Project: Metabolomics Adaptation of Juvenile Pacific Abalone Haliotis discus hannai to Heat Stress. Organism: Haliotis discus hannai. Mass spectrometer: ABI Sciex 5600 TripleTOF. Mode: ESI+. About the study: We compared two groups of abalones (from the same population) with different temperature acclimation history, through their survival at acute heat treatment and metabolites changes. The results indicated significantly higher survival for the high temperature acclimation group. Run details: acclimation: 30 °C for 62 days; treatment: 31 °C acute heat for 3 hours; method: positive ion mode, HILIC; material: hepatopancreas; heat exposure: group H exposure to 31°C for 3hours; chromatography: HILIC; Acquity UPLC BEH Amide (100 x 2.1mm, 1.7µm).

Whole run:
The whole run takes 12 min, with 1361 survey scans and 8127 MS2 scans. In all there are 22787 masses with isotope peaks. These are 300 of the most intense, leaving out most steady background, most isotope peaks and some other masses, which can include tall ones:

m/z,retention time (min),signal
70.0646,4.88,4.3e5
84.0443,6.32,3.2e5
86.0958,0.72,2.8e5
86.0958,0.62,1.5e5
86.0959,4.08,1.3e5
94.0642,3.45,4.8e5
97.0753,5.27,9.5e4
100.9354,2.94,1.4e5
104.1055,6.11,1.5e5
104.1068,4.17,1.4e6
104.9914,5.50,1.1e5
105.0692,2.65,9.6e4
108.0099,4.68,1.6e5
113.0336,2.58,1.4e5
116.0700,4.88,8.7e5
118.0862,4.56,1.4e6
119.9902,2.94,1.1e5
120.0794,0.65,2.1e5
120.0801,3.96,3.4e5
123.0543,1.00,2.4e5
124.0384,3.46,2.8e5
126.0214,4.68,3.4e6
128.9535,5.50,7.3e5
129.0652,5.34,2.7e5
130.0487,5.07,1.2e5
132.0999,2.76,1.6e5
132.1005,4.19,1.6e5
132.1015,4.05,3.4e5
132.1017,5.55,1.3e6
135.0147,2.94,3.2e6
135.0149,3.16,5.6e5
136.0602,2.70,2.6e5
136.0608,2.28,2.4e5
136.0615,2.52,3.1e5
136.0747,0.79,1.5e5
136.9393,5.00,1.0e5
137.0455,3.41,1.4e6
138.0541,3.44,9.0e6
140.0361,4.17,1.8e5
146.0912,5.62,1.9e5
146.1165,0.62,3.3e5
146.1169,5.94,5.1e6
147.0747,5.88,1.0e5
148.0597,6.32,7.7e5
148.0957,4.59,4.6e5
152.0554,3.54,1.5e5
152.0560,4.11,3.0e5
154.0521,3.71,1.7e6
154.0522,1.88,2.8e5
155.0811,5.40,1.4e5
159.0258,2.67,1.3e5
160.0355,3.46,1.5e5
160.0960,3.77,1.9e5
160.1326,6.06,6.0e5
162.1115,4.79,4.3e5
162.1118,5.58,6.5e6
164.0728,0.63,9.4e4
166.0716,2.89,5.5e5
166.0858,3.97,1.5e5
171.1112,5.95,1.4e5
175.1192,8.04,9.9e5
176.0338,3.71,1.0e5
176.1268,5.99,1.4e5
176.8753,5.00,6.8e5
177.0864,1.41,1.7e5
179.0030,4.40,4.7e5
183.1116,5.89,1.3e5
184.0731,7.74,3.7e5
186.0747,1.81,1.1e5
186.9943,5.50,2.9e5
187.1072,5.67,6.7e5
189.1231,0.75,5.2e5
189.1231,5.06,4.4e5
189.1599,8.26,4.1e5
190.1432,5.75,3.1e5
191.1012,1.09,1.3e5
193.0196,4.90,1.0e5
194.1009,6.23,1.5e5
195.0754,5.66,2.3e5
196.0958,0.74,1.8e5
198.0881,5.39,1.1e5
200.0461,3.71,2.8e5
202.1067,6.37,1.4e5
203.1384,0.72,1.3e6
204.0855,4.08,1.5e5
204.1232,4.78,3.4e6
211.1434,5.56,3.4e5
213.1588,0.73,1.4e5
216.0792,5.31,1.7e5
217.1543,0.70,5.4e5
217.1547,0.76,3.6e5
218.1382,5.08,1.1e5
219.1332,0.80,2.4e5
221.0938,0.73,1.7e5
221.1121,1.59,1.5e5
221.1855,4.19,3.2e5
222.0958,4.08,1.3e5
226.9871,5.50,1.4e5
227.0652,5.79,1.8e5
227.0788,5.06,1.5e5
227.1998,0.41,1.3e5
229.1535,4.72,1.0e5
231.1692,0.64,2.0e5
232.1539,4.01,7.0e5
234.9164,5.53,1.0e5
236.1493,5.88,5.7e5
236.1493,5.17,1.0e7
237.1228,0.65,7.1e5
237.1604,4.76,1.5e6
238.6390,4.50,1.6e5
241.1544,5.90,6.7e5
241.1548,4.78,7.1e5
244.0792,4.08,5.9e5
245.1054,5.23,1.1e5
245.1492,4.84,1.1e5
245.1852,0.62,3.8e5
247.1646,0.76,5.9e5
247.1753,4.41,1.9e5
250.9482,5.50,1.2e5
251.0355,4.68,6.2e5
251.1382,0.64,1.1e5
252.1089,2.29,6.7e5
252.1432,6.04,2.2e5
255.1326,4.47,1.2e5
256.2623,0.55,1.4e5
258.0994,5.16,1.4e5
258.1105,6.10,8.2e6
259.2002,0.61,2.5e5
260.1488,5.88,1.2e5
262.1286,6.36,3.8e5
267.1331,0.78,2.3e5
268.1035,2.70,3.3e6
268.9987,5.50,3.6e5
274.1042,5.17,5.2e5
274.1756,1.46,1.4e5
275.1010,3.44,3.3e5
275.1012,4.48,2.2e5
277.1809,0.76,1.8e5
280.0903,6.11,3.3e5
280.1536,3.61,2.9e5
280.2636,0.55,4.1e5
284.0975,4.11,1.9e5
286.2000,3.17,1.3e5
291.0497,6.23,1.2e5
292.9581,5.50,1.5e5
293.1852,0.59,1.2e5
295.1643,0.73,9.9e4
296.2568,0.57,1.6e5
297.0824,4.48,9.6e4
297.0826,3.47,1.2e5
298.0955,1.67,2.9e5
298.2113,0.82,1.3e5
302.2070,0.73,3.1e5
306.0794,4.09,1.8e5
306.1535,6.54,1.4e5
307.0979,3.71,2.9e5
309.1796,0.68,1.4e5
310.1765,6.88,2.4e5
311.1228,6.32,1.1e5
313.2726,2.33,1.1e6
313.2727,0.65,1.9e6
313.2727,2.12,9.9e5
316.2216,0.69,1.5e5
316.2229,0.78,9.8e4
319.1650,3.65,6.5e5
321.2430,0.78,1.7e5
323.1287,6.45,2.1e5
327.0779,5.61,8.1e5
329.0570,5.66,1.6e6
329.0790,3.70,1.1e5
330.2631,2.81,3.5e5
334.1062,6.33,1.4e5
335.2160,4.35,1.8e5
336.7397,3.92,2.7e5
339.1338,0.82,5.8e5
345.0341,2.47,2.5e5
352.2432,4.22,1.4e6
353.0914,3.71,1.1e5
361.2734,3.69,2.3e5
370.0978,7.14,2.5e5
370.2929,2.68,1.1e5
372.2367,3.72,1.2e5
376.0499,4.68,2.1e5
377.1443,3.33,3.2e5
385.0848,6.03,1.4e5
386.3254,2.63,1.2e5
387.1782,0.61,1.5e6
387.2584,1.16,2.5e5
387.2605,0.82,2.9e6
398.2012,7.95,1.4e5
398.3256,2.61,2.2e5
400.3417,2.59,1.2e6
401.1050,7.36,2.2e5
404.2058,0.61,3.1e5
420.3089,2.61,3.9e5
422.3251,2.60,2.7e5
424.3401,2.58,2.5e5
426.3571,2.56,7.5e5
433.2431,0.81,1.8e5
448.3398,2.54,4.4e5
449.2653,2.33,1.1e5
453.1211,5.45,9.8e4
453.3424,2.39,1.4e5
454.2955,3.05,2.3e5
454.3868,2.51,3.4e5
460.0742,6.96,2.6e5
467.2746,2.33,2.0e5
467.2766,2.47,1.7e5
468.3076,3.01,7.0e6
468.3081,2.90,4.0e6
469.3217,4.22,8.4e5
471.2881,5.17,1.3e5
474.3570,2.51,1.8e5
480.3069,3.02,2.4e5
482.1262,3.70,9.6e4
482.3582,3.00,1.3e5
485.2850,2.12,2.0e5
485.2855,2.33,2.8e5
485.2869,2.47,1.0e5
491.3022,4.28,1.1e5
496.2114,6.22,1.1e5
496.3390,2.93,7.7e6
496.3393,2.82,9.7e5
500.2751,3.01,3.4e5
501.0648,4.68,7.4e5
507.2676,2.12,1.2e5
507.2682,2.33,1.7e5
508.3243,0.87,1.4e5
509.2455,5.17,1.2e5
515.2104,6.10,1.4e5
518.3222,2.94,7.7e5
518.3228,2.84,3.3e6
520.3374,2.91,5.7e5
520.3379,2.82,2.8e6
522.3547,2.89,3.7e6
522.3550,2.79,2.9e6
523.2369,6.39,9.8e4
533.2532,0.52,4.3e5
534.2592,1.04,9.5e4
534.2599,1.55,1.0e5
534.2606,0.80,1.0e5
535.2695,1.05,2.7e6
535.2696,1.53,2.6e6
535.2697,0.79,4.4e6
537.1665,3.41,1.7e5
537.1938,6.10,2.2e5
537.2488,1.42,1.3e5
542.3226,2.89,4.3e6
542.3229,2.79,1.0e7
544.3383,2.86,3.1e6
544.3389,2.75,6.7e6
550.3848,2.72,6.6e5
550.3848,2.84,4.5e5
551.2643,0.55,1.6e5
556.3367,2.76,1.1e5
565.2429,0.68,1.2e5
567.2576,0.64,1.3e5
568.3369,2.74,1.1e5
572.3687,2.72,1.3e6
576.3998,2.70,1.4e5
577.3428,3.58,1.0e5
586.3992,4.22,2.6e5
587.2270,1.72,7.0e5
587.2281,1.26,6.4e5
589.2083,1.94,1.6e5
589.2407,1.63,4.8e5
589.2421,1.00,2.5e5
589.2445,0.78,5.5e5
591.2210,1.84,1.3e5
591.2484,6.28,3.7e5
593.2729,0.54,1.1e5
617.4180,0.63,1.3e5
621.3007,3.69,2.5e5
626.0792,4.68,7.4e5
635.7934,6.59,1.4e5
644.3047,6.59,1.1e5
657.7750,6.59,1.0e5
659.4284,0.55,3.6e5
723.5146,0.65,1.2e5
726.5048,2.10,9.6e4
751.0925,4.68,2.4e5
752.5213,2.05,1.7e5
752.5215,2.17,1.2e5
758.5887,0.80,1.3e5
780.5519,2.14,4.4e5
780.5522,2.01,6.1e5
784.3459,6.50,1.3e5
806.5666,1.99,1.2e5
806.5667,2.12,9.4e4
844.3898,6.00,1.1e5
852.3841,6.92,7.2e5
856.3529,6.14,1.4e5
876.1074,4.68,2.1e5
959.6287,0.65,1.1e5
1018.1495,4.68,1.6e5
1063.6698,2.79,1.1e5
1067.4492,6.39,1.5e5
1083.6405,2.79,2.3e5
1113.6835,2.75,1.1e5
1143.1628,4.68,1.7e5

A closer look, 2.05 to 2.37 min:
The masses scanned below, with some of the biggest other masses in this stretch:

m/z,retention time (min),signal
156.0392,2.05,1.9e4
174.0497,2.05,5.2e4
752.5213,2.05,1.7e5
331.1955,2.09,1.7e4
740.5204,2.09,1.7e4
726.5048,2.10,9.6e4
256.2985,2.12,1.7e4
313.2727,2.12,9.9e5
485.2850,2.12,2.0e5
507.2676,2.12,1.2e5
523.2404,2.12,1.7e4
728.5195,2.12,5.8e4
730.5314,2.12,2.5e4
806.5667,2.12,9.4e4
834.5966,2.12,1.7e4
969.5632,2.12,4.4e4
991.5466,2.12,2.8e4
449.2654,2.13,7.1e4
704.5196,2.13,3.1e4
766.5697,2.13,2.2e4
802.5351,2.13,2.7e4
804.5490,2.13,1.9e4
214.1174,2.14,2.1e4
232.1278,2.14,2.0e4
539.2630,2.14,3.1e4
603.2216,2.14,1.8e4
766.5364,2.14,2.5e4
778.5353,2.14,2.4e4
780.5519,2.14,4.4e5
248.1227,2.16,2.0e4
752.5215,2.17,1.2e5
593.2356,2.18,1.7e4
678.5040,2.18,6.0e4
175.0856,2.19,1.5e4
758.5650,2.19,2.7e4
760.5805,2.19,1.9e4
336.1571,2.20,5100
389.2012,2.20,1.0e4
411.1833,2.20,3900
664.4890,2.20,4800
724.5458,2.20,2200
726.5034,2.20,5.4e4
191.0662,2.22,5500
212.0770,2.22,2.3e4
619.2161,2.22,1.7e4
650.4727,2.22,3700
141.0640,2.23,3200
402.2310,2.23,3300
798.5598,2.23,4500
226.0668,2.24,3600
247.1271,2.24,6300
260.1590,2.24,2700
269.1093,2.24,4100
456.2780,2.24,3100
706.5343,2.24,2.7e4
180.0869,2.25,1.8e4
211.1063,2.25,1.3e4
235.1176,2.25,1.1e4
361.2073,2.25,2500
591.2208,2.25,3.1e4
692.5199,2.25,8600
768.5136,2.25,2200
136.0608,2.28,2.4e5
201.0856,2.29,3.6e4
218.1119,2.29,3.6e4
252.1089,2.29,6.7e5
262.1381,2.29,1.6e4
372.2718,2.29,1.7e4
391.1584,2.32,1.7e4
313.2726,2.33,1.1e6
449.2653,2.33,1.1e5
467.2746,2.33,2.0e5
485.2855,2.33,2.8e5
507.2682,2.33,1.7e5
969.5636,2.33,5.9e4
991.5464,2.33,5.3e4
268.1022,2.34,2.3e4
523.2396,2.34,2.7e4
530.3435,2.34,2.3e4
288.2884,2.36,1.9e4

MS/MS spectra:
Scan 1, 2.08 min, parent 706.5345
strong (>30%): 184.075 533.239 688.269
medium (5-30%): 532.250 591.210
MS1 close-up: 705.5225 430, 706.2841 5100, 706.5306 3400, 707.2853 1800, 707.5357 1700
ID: A weak lead: PC 30:0, C38H76NO8P, [M+H]+. The spectrum may be mixed.

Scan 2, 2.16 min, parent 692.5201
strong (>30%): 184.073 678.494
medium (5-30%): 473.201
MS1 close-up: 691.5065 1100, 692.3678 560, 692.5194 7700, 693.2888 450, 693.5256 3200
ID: Fragments are those of a phosphatidylcholine. Mass fits PC 29:0, C37H74NO8P, as [M+H]+. Only the total of carbons and double bonds is known.

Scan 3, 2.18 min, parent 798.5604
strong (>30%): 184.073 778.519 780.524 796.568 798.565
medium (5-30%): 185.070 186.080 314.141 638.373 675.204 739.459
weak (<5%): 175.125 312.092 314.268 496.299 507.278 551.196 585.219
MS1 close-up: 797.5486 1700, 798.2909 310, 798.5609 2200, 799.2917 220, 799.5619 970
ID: Fragments: 507.278 C24H44O9P+, 184.073 C5H15NO4P+. Best ion formula, uncertain: C44H81NO9P+.

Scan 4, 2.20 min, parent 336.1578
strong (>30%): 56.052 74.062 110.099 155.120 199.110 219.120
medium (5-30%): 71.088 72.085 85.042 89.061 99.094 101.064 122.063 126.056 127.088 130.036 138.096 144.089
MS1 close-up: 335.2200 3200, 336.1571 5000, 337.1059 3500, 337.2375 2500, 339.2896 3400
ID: Small ions: 155.120 C8H15N2O+, 110.099 C7H12N+, 89.061 C4H9O2+, 85.042 C3H5N2O+, 71.088 C5H11+.

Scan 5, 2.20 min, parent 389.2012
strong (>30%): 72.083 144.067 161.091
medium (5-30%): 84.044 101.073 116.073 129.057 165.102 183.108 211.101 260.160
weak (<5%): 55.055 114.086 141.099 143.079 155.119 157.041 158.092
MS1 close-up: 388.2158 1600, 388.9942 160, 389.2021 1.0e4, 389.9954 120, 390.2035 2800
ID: Assigned product ions: 144.067 C6H10NO3+, 84.044 C4H6NO+, 72.083 C4H10N+. Best ion formula, uncertain: C16H29N4O7+.

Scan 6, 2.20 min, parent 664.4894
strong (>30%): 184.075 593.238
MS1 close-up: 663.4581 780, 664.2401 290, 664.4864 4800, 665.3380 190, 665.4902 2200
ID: Level 3: PC 27:0 | C35H70NO8P | [M+H]+.

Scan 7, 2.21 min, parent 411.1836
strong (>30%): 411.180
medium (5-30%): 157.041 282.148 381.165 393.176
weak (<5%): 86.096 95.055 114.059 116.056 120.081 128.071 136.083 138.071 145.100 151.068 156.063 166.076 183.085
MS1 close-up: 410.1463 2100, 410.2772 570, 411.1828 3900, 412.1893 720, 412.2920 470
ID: Mass differences fit H2O to 393.176, C5H7NO3 to 282.148. Small ions: 86.096 C5H12N+.

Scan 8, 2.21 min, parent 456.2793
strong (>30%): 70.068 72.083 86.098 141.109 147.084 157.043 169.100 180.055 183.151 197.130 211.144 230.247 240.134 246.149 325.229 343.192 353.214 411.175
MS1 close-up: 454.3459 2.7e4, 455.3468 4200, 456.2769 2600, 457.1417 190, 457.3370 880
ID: Small ions: 86.098 C5H12N+, 72.083 C4H10N+.

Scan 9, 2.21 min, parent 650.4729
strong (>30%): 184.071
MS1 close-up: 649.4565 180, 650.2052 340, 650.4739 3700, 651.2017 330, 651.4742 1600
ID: Best ion formula, uncertain: C34H69NO8P+.

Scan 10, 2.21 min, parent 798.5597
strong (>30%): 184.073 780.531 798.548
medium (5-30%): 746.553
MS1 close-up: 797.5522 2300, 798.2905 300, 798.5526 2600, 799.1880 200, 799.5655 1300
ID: Best ion formula, uncertain: C44H81NO9P+. Likely class: Glycerophospholipids.

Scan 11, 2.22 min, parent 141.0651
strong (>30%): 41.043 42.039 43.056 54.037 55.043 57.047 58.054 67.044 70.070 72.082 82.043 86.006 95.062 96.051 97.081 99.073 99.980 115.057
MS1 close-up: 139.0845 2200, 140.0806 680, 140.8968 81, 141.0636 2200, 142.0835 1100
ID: Assigned product ions: 95.062 C5H7N2+, 57.047 C2H5N2+. Best ion formula, uncertain: C6H9N2O2+. Much of the strong signal is not assigned to this ion.

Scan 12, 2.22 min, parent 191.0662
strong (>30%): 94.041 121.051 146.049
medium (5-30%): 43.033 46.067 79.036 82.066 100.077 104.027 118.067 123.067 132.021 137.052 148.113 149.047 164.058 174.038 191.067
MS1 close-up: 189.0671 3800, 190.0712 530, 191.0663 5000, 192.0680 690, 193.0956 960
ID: Peaks explained: 121.051 C5H5N4+, 94.041 C4H4N3+. Best ion formula, uncertain: C7H7N6O+. Likely class: Pteridines and derivatives.
Ranked candidates for C7H6N6O [M+H]+:
- 2,4-diaminopteridine-6-carbaldehyde, Nc1nc(N)c2nc(C=O)cnc2n1: 16%
- Nc1nc(NC=O)c2nccnc2n1 (in silico): 8%
- not listed: 76%

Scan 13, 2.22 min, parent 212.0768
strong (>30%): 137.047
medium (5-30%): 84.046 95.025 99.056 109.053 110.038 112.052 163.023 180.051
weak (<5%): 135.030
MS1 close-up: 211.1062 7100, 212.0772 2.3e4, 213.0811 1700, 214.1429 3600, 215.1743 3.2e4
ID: Fragments: 137.047 C5H5N4O+, 112.052 C4H6N3O+. Composition C7H10N5O3+; not identified further.

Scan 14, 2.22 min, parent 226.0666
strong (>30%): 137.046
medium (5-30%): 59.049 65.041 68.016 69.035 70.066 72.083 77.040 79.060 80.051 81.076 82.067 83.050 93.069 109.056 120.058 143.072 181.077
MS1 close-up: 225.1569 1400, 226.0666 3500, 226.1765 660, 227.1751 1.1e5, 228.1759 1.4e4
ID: Small ions: 77.040 C6H5+, 72.083 C4H10N+, 70.066 C4H8N+, 69.035 C4H5O+, 59.049 C3H7O+.

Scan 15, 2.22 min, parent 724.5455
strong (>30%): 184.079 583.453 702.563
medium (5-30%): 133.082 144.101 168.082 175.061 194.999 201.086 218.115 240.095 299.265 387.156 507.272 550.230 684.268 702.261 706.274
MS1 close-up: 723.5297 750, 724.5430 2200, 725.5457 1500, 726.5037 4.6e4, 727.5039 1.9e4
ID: Best ion formula, uncertain: C38H79NO9P+. This ion alone may not settle the call.

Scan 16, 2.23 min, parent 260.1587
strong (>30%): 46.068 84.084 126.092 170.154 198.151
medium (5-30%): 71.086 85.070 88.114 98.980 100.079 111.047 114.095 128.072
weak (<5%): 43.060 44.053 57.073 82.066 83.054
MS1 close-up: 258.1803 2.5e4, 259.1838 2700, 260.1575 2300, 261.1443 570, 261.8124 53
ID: Formula candidates: C11H22N3O4+, score 0.14. Small ions: 88.114 C5H14N+, 71.086 C5H11+.

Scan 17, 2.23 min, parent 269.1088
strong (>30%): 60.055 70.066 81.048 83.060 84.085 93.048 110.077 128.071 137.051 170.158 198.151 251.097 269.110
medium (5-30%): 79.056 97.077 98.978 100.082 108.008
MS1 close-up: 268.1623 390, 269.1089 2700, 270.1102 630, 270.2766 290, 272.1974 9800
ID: Composition C10H18N2NaO5+; not identified further. This ion alone may not settle the call. Much of the strong signal is not assigned to this ion.

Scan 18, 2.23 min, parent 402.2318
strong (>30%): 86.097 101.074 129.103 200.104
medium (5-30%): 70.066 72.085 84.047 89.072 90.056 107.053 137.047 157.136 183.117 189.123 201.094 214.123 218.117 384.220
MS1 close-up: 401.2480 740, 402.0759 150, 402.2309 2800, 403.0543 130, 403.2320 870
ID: Best ion formula, uncertain: C17H32N5O6+. This spectrum alone may not be enough to confirm it.

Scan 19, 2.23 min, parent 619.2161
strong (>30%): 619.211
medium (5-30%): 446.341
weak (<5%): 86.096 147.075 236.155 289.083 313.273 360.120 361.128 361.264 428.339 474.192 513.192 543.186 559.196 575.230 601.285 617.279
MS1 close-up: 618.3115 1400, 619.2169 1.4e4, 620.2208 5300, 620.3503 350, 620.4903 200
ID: Mass differences fit CO2 to 575.230. Small ions: 86.096 C5H12N+.

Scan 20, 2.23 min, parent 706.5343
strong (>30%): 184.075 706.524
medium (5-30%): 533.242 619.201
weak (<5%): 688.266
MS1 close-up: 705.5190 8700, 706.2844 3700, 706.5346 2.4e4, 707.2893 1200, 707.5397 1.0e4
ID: Lipid: PC 30:0 (C38H76NO8P, [M+H]+).

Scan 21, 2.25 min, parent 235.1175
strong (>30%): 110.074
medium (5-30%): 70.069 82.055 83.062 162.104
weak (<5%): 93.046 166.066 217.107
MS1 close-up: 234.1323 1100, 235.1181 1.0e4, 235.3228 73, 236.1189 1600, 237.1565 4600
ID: Assigned product ions: 162.104 C9H12N3+, 83.062 C4H7N2+. Likely Cyclo(his-pro), O=C1C(Cc2cnc[nH]2)N=C(O)C2CCCN12 (C11H14N4O2, [M+H]+). Likely class: Carboxylic acids and derivatives.
Ranked candidates for C11H14N4O2 [M+H]+:
- Cyclo(his-pro), O=C1C(Cc2cnc[nH]2)N=C(O)C2CCCN12: 84%
- not listed: 16%

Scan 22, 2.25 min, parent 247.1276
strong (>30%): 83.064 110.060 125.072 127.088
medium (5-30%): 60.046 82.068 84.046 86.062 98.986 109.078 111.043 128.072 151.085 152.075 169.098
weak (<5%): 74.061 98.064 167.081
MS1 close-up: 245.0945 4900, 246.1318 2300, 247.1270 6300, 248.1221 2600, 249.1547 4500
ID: Fragments: 169.098 C8H13N2O2+, 127.088 C6H11N2O+, 125.072 C6H9N2O+, 110.060 C6H8NO+, 109.078 C6H9N2+, 84.046 C4H6NO+. [M+H]+ of C10H18N2O5; a weak lead is 2,4-diacetamido-2,4,6-trideoxy-altrose, CC(=O)NC1C(C)OC(O)C(NC(C)=O)C1O or something close to it.
Ranked candidates for C10H18N2O5 [M+H]+:
- 2,4-diacetamido-2,4,6-trideoxy-altrose, CC(=O)NC1C(C)OC(O)C(NC(C)=O)C1O: 39%
- CC(=O)NC1C(O)OC(C)C(O)C1NC(C)=O: 10%
- CC(=O)NC(C(O)O)C1OC(C)C1NC(C)=O: 4%
- not listed: 47%

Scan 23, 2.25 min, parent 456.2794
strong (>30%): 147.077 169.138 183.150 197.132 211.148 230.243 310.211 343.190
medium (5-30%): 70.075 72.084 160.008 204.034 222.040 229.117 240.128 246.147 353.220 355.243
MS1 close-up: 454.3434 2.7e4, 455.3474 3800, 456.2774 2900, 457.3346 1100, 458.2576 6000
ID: Best ion formula, uncertain: C21H38N5O6+. This spectrum alone may not be enough to confirm it.

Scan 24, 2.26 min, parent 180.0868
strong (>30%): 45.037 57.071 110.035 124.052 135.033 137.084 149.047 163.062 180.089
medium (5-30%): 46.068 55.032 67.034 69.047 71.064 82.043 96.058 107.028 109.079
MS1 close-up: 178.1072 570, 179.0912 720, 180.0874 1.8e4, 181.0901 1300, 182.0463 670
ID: Fragment formulas: 163.062 C7H7N4O+, 149.047 C6H5N4O+, 137.084 C6H9N4+, 124.052 C5H6N3O+, 110.035 C4H4N3O+, 57.071 C4H9+. C7H10N5O+; most likely C7H9N5O as [M+H]+. No structure assigned.
Ranked candidates for C7H9N5O [M+H]+:
- CN(C)c1nc2nc[nH]c2c(=O)[nH]1: 15%
- not listed: 85%

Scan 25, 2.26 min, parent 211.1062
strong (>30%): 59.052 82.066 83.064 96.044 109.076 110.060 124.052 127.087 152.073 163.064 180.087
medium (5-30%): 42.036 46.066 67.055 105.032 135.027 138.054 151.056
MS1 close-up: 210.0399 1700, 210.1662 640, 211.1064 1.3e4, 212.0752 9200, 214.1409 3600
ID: Assigned product ions: 152.073 C8H10NO2+, 127.087 C6H11N2O+, 110.060 C6H8NO+, 109.076 C6H9N2+, 96.044 C5H6NO+, 82.066 C5H8N+. Best ion formula, uncertain: C10H15N2O3+.

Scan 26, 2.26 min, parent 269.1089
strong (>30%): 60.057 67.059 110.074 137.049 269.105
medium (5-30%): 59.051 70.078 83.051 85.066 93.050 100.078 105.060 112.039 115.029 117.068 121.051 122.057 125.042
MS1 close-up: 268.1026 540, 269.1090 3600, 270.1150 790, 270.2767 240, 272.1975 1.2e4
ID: Formula candidates: C10H18N2NaO5+, score 0.09. Small ions: 83.051 C5H7O+, 59.051 C3H7O+.

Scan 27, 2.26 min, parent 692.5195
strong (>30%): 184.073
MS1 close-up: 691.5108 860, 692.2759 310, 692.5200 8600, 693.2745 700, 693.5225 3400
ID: Fragments are those of a phosphatidylcholine. Mass fits PC 29:0, C37H74NO8P, as [M+H]+. Sum composition; the individual chains are not resolved.

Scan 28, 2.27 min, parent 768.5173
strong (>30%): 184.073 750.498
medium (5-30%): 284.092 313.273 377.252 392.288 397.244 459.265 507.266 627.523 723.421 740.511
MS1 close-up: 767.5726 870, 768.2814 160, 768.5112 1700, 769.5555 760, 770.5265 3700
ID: Assigned product ions: 377.252 C26H33O2+, 184.073 C5H15NO4P+. Best ion formula, uncertain: C42H75NO9P+.

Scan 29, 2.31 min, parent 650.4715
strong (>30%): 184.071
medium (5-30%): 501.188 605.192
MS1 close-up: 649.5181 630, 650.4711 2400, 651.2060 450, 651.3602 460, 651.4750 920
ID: Best ion formula, uncertain: C34H69NO8P+.

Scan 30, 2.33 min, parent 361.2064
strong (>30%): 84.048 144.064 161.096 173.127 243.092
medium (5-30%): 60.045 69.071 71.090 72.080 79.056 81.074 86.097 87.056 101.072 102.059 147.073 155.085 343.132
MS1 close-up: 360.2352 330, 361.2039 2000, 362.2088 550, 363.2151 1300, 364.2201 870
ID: Small ions: 101.072 C4H9N2O+, 86.097 C5H12N+, 72.080 C4H10N+, 69.071 C5H9+, 60.045 C2H6NO+.

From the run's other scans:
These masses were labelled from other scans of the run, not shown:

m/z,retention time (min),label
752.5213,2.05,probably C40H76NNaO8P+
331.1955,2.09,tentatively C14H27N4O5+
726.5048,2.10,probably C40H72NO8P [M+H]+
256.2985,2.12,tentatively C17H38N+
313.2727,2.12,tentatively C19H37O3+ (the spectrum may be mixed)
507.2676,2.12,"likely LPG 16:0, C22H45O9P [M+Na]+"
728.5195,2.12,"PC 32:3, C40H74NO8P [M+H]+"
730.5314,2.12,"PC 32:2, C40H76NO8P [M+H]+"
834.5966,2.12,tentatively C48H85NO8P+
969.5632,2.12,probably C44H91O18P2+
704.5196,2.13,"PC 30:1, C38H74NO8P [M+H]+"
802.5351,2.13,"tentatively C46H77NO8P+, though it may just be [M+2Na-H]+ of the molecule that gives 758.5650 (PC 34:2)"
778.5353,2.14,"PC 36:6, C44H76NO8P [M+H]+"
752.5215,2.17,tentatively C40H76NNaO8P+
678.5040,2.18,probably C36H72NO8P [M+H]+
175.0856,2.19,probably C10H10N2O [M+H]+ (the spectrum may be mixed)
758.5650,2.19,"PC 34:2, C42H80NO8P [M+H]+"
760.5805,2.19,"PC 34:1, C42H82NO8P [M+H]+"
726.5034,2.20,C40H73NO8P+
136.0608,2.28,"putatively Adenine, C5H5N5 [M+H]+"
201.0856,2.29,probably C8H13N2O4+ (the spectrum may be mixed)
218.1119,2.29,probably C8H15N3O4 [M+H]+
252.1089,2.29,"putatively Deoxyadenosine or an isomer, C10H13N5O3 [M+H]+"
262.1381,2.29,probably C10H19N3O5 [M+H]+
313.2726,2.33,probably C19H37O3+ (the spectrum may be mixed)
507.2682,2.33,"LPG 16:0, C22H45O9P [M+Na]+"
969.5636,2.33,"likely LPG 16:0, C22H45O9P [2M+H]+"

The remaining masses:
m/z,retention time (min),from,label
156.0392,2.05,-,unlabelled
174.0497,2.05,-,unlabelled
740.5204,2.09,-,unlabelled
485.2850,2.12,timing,probably [M+H]+ of the molecule that gives 507.2676 (likely LPG 16:0)
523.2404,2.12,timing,probably [M+K]+ of the molecule that gives 507.2676 (likely LPG 16:0)
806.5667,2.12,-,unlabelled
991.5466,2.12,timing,probably [2M+Na]+ of the molecule that gives 507.2676 (likely LPG 16:0)
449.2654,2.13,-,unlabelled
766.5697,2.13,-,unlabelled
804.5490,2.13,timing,probably [M+2Na-H]+ of the molecule that gives 760.5805 (PC 34:1)
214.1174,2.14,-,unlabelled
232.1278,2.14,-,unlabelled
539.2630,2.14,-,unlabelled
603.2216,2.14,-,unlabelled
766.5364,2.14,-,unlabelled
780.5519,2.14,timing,probably [M+Na]+ of the molecule that gives 758.5650 (PC 34:2)
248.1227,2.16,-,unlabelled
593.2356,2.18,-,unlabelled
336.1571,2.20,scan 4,unlabelled
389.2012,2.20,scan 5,tentatively C16H29N4O7+
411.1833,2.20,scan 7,unlabelled
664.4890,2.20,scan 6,"PC 27:0, C35H70NO8P [M+H]+"
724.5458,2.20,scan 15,tentatively C38H79NO9P+
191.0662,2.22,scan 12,tentatively C7H7N6O+
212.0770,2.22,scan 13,C7H10N5O3+
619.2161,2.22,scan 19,unlabelled
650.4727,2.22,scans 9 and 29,tentatively C34H69NO8P+
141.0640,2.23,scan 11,tentatively C6H9N2O2+ (the spectrum may be mixed)
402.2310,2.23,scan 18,tentatively C17H32N5O6+
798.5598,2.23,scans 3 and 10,tentatively C44H81NO9P+
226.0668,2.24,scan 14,unlabelled
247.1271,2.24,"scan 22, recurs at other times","tentatively 2,4-diacetamido-2,4,6-trideoxy-altrose or an isomer, C10H18N2O5 [M+H]+ (perhaps background, or a peak's tail)"
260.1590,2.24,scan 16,unlabelled
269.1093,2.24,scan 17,probably C10H18N2NaO5+ (the spectrum may be mixed)
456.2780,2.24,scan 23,tentatively C21H38N5O6+
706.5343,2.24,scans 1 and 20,"PC 30:0, C38H76NO8P [M+H]+"
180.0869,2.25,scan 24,probably C7H9N5O [M+H]+
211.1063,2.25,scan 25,tentatively C10H15N2O3+
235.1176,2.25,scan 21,"likely Cyclo(his-pro), C11H14N4O2 [M+H]+"
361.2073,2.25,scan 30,unlabelled
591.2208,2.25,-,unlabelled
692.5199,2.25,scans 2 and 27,"PC 29:0, C37H74NO8P [M+H]+"
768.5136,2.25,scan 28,tentatively C42H75NO9P+
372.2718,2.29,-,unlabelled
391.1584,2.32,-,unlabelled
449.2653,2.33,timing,probably [M+H-2H2O]+ of the molecule that gives 969.5636 (likely LPG 16:0)
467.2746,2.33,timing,probably [M+H-H2O]+ of the molecule that gives 969.5636 (likely LPG 16:0)
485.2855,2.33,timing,probably [M+H]+ of the molecule that gives 507.2682 (LPG 16:0)
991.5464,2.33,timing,probably [2M+Na]+ of the molecule that gives 507.2682 (LPG 16:0)
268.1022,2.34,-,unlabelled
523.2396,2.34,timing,probably [M+K]+ of the molecule that gives 507.2682 (LPG 16:0)
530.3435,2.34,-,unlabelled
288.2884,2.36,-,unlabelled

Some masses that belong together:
- At 2.12 min, 4 masses probably come from one molecule, likely LPG 16:0 (C22H45O9P): 507.2676 [M+Na]+, 485.2850 [M+H]+, 523.2404 [M+K]+ and 991.5466 [2M+Na]+.
- At 2.19 min, 2 masses probably come from one molecule, PC 34:2 (C42H80NO8P): 758.5650 [M+H]+ and 780.5519 [M+Na]+.
- At 2.19 min, 2 masses probably come from one molecule, PC 34:1 (C42H82NO8P): 760.5805 [M+H]+ and 804.5490 [M+2Na-H]+.
- At 2.33 min, 4 masses probably come from one molecule, LPG 16:0 (C22H45O9P): 507.2682 [M+Na]+, 485.2855 [M+H]+, 523.2396 [M+K]+ and 991.5464 [2M+Na]+.
- At 2.33 min, 3 masses probably come from one molecule, likely LPG 16:0 (C22H45O9P): 969.5636 [2M+H]+, 467.2746 [M+H-H2O]+ and 449.2653 [M+H-2H2O]+.